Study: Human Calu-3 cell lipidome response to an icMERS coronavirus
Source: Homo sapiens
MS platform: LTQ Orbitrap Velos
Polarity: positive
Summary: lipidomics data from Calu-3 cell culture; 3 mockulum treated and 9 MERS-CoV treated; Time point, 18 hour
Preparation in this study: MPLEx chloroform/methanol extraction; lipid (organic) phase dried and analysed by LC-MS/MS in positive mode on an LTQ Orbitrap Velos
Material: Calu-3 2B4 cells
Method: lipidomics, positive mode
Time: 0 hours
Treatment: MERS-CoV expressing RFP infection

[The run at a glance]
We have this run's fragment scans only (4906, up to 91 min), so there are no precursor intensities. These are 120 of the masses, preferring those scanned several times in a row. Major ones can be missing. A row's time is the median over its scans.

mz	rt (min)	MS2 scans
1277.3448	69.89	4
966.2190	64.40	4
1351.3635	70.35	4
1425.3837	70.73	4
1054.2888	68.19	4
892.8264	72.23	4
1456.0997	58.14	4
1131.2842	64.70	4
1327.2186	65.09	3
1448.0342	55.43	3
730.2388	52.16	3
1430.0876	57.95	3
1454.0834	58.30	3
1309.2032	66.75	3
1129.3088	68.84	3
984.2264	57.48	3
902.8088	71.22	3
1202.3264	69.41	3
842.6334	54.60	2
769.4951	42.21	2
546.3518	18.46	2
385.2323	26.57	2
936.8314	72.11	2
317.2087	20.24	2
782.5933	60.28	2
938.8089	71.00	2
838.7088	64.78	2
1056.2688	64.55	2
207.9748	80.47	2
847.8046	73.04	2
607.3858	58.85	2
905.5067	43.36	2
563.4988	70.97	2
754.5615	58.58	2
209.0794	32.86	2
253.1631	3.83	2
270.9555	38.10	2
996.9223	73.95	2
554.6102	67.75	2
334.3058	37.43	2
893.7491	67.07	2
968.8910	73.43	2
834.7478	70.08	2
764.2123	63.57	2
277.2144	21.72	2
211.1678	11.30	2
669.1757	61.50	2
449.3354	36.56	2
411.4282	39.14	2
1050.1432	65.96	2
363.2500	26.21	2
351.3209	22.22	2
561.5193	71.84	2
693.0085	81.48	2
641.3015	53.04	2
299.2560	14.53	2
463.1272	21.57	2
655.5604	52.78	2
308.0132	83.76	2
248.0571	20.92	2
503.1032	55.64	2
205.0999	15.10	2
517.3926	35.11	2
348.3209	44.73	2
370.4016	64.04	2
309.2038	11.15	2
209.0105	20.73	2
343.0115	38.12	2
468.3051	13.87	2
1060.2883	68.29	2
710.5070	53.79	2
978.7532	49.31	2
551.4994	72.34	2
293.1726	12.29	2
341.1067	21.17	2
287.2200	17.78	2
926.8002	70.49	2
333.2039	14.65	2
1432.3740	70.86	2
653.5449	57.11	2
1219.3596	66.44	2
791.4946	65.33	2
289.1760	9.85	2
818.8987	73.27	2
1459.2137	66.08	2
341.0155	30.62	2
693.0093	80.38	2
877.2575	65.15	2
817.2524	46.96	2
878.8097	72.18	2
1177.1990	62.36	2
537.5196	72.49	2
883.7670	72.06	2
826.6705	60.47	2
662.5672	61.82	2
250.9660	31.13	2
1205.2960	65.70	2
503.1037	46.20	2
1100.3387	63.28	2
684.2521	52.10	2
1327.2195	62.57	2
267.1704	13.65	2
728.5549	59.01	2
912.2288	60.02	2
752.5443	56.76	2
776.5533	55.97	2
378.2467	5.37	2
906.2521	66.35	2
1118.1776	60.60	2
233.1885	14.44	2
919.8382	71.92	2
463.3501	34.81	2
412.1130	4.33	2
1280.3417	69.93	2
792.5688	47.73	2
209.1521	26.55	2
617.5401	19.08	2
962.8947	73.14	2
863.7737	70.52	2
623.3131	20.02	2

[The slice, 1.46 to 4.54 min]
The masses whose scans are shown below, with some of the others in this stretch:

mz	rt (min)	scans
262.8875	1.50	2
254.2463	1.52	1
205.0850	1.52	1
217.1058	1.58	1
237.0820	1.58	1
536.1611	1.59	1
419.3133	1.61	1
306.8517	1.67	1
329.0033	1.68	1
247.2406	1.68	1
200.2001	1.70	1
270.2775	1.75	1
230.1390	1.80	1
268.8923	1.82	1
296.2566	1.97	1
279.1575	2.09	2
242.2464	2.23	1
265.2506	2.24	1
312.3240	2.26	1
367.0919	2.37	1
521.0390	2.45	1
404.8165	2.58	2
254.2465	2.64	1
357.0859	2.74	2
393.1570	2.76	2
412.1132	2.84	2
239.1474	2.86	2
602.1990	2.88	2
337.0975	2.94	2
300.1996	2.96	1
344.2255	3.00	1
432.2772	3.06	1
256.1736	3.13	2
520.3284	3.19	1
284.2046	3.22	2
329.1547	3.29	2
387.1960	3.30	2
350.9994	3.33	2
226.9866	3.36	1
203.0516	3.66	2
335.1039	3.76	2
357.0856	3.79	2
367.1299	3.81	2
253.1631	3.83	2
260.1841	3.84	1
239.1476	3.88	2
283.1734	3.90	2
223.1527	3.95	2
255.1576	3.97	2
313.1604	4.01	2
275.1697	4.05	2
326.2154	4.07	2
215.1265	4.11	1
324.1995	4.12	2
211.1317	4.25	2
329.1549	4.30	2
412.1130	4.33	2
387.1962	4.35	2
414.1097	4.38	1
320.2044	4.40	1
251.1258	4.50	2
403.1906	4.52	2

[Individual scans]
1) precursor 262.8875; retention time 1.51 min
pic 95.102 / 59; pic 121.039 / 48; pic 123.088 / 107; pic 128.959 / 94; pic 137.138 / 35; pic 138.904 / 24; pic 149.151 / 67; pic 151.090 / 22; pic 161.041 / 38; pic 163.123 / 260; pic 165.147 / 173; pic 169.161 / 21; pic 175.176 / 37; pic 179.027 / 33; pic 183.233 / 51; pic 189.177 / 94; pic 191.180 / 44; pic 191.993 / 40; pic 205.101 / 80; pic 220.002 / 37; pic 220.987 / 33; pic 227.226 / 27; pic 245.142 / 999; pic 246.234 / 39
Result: Reads as inorganic or metal-containing ion. A better scan would help confirm this. Estimated probability 0.76.

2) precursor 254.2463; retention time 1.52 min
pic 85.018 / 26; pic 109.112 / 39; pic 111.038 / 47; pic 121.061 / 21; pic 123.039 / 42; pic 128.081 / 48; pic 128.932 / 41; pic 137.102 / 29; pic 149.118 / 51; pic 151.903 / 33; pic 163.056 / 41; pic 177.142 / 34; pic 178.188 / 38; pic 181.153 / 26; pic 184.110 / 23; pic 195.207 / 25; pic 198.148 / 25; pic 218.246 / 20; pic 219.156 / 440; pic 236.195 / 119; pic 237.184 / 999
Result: Ion formula C16H32NO+; adduct and structure open. A better scan would help confirm this. Some main peaks are unassigned, so the spectrum may be mixed.

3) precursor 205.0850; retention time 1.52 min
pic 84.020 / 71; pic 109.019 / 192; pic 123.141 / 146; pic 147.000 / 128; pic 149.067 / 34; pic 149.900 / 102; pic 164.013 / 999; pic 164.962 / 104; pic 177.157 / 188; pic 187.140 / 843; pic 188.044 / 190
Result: Reads as inorganic or metal-containing ion. A better scan would help confirm this. Estimated probability 0.78.

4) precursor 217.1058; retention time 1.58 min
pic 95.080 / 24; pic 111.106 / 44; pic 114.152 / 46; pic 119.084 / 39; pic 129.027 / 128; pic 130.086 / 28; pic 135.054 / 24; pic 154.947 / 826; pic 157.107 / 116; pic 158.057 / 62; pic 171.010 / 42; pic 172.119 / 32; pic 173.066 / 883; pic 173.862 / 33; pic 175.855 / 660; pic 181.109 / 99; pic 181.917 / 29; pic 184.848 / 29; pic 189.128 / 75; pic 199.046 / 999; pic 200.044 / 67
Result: Ion formula probably C10H17O5+. A better scan would help confirm this. Some main peaks are unassigned, so the spectrum may be mixed.

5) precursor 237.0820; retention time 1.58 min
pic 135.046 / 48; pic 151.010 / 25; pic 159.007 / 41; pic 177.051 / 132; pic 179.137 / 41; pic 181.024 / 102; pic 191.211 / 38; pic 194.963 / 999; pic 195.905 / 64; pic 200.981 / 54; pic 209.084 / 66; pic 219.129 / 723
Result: Reads as inorganic or metal-containing ion. A better scan would help confirm this. Estimated probability 0.90.

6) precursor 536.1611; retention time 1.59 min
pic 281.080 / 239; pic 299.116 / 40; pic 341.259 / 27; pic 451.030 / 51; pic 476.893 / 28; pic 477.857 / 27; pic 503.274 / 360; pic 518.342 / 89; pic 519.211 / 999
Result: Reads as siloxane background ion. A better scan would help confirm this. Estimated probability 0.93.

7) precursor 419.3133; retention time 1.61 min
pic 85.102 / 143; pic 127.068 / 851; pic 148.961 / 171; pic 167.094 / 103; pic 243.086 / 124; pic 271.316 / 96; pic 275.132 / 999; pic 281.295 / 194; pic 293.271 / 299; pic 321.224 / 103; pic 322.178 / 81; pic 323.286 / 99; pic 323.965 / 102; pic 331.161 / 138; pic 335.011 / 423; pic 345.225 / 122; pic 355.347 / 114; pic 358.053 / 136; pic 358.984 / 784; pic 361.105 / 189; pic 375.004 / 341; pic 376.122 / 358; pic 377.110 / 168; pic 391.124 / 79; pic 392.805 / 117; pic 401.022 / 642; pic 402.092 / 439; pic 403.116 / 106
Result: Ion formula probably C26H43O4+. A better scan would help confirm this. Some main peaks are unassigned, so the spectrum may be mixed.

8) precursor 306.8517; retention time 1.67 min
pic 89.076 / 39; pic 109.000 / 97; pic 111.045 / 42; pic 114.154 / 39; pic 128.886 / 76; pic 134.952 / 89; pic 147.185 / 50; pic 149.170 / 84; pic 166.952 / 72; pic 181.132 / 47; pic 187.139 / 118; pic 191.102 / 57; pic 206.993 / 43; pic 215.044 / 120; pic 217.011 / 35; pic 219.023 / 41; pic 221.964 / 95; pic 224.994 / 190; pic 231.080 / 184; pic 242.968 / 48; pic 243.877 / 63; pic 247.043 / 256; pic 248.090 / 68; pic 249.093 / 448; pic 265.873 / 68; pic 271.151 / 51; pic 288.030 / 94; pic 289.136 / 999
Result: Reads as inorganic or metal-containing ion. A better scan would help confirm this. Estimated probability 0.62.

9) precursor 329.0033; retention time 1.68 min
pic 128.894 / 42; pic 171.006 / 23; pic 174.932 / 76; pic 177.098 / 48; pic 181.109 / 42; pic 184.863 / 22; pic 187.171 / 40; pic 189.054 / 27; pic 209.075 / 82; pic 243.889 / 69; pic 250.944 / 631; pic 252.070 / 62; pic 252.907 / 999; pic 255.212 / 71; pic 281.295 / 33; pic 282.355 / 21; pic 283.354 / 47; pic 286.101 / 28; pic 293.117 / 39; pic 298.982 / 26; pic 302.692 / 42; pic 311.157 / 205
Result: Reads as inorganic or metal-containing ion. A better scan would help confirm this. Estimated probability 0.78.

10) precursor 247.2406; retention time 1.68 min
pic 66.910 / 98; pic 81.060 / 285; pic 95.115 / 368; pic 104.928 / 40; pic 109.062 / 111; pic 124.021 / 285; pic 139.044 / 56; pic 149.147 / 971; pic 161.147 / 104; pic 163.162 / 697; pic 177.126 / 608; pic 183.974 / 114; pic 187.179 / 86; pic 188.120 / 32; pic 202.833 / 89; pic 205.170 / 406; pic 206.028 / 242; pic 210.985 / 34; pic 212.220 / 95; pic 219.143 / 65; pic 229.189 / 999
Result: Ion formula probably C18H31+. This ion alone may not settle the call. Some main peaks are unassigned, so the spectrum may be mixed.

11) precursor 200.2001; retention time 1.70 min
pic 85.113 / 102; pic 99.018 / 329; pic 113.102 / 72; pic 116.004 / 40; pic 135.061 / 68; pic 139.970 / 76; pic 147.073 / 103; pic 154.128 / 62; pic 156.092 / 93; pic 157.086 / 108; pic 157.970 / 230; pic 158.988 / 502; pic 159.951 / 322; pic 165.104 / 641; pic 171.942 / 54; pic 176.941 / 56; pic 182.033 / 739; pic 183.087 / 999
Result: Ion formula probably C12H26NO+. A better scan would help confirm this. Some main peaks are unassigned, so the spectrum may be mixed.

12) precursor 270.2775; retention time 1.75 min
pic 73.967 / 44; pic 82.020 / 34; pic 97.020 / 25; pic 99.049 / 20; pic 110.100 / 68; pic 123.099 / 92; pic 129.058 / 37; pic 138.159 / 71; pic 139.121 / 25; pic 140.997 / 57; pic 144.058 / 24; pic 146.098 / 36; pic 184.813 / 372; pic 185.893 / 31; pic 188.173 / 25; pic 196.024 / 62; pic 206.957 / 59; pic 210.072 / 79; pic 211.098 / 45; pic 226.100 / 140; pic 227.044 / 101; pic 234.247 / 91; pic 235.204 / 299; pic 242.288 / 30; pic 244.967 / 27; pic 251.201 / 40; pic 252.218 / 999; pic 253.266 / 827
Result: Ion formula probably C17H36NO+. A better scan would help confirm this. Some main peaks are unassigned, so the spectrum may be mixed.

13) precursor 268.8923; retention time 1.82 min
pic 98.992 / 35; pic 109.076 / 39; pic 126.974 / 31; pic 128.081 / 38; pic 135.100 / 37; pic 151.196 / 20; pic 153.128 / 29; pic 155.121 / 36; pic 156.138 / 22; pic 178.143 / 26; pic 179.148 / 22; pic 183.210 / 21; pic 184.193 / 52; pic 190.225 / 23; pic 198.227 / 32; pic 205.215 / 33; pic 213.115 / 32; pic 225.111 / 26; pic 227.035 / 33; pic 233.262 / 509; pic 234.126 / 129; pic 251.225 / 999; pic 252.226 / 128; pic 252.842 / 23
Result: Reads as inorganic or metal-containing ion. A better scan would help confirm this. Estimated probability 0.67.

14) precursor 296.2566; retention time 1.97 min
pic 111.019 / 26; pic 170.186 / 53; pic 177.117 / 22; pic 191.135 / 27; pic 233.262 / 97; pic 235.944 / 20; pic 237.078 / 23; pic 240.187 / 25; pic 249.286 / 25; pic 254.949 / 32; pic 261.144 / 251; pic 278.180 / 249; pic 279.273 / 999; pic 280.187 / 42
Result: Ion formula probably C18H34NO2+. Some main peaks are unassigned, so the spectrum may be mixed.

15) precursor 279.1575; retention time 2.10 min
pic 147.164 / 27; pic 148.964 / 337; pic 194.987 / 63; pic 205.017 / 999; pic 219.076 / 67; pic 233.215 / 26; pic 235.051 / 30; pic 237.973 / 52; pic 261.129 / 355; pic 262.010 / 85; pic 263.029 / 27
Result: Ion formula probably C16H23O4+. A better scan would help confirm this. Some main peaks are unassigned, so the spectrum may be mixed.

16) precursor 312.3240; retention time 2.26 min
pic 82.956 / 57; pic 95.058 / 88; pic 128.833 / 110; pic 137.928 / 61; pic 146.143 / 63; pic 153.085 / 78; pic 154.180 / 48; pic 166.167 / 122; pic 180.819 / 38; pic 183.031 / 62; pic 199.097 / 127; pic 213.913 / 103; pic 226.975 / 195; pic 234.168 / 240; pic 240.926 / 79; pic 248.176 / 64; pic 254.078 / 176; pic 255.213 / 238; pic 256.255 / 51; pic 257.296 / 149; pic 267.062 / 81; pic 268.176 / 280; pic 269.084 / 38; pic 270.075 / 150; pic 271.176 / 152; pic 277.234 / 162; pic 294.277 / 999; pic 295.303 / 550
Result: Ion formula probably C20H42NO+. Some main peaks are unassigned, so the spectrum may be mixed.

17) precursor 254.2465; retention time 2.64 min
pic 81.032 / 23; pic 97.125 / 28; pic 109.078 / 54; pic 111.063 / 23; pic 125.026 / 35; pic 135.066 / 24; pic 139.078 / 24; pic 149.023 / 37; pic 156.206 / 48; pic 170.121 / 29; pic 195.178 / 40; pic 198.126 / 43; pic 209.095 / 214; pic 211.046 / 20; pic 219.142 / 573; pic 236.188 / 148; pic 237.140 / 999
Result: Ion formula probably C16H32NO+. A better scan would help confirm this. Some main peaks are unassigned, so the spectrum may be mixed.

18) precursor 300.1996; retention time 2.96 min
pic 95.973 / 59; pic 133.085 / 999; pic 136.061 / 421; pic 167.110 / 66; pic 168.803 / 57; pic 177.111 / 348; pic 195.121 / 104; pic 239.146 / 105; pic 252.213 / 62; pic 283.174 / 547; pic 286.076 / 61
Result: C12H26O7, seen as [M+NH4]+; assigned to Hexaethylene glycol, OCCOCCOCCOCCOCCOCCO. Estimated probability 0.90. Likely class: Organooxygen compounds. A better scan would help confirm this.
Structure candidates for C12H26O7 [M+NH4]+, most likely first: Hexaethylene glycol, OCCOCCOCCOCCOCCOCCO 90% | none of these 10%
Peak formulas, by exact mass: m/z 283.174 C12H27O7+ loss of NH3 | m/z 133.085 C6H13O3+ (*CCOCCOCCO)

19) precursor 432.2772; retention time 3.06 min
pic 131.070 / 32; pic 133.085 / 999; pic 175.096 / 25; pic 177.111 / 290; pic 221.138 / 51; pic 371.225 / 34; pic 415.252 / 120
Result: Tentatively Nonaethylene glycol, OCCOCCOCCOCCOCCOCCOCCOCCOCCO (C18H38O10, [M+NH4]+). Estimated probability 0.59. Likely class: Organooxygen compounds.
Structure candidates for C18H38O10 [M+NH4]+, most likely first: Nonaethylene glycol, OCCOCCOCCOCCOCCOCCOCCOCCOCCO 59% | none of these 41%
Peak formulas, by exact mass: m/z 415.252 C18H39O10+ loss of NH3 | m/z 221.138 C10H21O5+ | m/z 177.111 C8H17O4+ | m/z 133.085 C6H13O3+

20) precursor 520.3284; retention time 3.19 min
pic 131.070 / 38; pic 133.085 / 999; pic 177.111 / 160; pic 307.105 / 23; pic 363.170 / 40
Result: Tentatively undecaethylene glycol, OCCOCCOCCOCCOCCOCCOCCOCCOCCOCCOCCO (C22H46O12, [M+NH4]+). Estimated probability 0.64.
Structure candidates for C22H46O12 [M+NH4]+, most likely first: undecaethylene glycol, OCCOCCOCCOCCOCCOCCOCCOCCOCCOCCOCCO 64% | none of these 36%
Peak formulas, by exact mass: m/z 177.111 C8H17O4+ | m/z 133.085 C6H13O3+

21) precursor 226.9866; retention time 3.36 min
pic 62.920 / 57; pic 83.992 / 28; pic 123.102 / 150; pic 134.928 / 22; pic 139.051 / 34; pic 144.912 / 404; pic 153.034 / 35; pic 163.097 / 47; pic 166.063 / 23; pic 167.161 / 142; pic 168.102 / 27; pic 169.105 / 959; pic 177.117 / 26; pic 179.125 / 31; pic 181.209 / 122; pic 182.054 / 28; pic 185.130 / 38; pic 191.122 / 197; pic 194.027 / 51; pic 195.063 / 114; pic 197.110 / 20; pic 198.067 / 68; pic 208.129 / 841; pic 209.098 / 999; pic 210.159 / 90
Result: Likely salt cluster ion: C4H7O5Na4+. A better scan would help confirm this. Estimated probability 0.95.

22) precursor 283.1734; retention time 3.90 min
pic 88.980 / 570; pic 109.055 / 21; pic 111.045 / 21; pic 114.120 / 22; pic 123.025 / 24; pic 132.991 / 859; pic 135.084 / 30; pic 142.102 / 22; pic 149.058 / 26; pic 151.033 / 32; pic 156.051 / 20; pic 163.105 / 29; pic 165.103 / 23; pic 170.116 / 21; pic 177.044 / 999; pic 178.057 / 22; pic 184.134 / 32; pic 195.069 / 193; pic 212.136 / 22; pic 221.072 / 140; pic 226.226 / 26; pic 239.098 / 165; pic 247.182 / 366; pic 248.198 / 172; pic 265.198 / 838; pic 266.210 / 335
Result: Ion formula C12H27O7+; adduct and structure open. A better scan would help confirm this. Some main peaks are unassigned, so the spectrum may be mixed.

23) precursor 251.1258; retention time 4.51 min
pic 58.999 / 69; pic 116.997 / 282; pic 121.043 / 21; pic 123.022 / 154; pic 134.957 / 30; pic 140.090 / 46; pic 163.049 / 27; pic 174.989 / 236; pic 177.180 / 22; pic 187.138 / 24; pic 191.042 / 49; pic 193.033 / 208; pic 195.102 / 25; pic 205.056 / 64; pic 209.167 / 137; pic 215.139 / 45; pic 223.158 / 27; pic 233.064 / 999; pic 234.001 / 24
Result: Ion formula C14H19O4+; adduct and structure open. A better scan would help confirm this. Some main peaks are unassigned, so the spectrum may be mixed.

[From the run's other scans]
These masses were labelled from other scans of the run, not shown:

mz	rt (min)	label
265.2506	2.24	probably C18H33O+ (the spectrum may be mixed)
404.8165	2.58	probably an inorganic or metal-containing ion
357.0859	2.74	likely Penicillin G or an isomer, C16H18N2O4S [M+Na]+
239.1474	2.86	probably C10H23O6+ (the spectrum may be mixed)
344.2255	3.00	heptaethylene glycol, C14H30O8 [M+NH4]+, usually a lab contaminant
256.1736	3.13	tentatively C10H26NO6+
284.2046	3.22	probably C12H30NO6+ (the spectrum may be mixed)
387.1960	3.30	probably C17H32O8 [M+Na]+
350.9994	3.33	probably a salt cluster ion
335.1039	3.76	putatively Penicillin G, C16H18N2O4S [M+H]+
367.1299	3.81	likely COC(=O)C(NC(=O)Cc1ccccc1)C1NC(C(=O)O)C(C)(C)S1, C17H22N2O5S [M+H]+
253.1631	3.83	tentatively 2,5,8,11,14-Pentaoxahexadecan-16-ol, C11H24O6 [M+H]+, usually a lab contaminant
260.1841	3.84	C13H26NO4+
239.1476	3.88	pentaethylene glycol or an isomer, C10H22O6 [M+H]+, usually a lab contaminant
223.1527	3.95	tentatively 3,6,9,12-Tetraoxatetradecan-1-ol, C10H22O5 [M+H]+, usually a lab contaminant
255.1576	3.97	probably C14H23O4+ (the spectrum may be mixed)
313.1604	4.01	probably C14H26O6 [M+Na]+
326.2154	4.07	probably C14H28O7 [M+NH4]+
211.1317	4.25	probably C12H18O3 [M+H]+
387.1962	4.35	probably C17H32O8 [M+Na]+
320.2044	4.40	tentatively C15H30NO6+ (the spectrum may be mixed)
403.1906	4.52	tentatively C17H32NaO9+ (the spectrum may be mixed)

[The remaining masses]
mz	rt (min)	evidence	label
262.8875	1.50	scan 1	probably an inorganic or metal-containing ion
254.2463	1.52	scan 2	probably C16H32NO+ (the spectrum may be mixed)
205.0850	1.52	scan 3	probably an inorganic or metal-containing ion
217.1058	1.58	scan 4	tentatively C10H17O5+ (the spectrum may be mixed)
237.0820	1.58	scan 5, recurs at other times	probably an inorganic or metal-containing ion (perhaps background, or a peak's tail)
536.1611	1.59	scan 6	probably a siloxane background ion
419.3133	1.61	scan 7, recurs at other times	tentatively C26H43O4+ (the spectrum may be mixed) (perhaps background, or a peak's tail)
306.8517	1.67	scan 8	probably an inorganic or metal-containing ion
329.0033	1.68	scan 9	probably an inorganic or metal-containing ion
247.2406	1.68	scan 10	tentatively C18H31+ (the spectrum may be mixed)
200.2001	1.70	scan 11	tentatively C12H26NO+ (the spectrum may be mixed)
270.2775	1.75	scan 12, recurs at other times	tentatively C17H36NO+ (the spectrum may be mixed) (perhaps background, or a peak's tail)
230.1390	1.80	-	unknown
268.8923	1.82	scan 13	probably an inorganic or metal-containing ion
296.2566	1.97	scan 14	tentatively C18H34NO2+ (the spectrum may be mixed)
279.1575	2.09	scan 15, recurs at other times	tentatively C16H23O4+ (the spectrum may be mixed) (perhaps background, or a peak's tail)
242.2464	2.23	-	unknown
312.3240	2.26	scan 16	tentatively C20H42NO+ (the spectrum may be mixed)
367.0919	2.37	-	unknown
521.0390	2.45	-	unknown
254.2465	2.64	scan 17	tentatively C16H32NO+ (the spectrum may be mixed)
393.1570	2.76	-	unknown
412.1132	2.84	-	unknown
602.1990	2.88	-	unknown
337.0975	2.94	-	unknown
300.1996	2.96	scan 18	likely Hexaethylene glycol, C12H26O7 [M+NH4]+, usually a lab contaminant
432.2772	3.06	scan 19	tentatively Nonaethylene glycol, C18H38O10 [M+NH4]+, usually a lab contaminant
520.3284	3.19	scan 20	tentatively undecaethylene glycol, C22H46O12 [M+NH4]+, usually a lab contaminant
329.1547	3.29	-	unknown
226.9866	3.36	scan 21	probably a salt cluster ion
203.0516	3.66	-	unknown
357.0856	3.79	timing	probably [M+Na]+ of the molecule that gives 335.1039 (putatively Penicillin G)
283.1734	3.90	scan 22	probably C12H27O7+ (the spectrum may be mixed)
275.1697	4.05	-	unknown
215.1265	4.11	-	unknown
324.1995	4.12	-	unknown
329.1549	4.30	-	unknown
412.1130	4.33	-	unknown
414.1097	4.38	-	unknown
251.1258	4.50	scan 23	probably C14H19O4+ (the spectrum may be mixed)

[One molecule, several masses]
- At 3.76 min, 2 masses probably come from one molecule, putatively Penicillin G (C16H18N2O4S): 335.1039 [M+H]+ and 357.0856 [M+Na]+.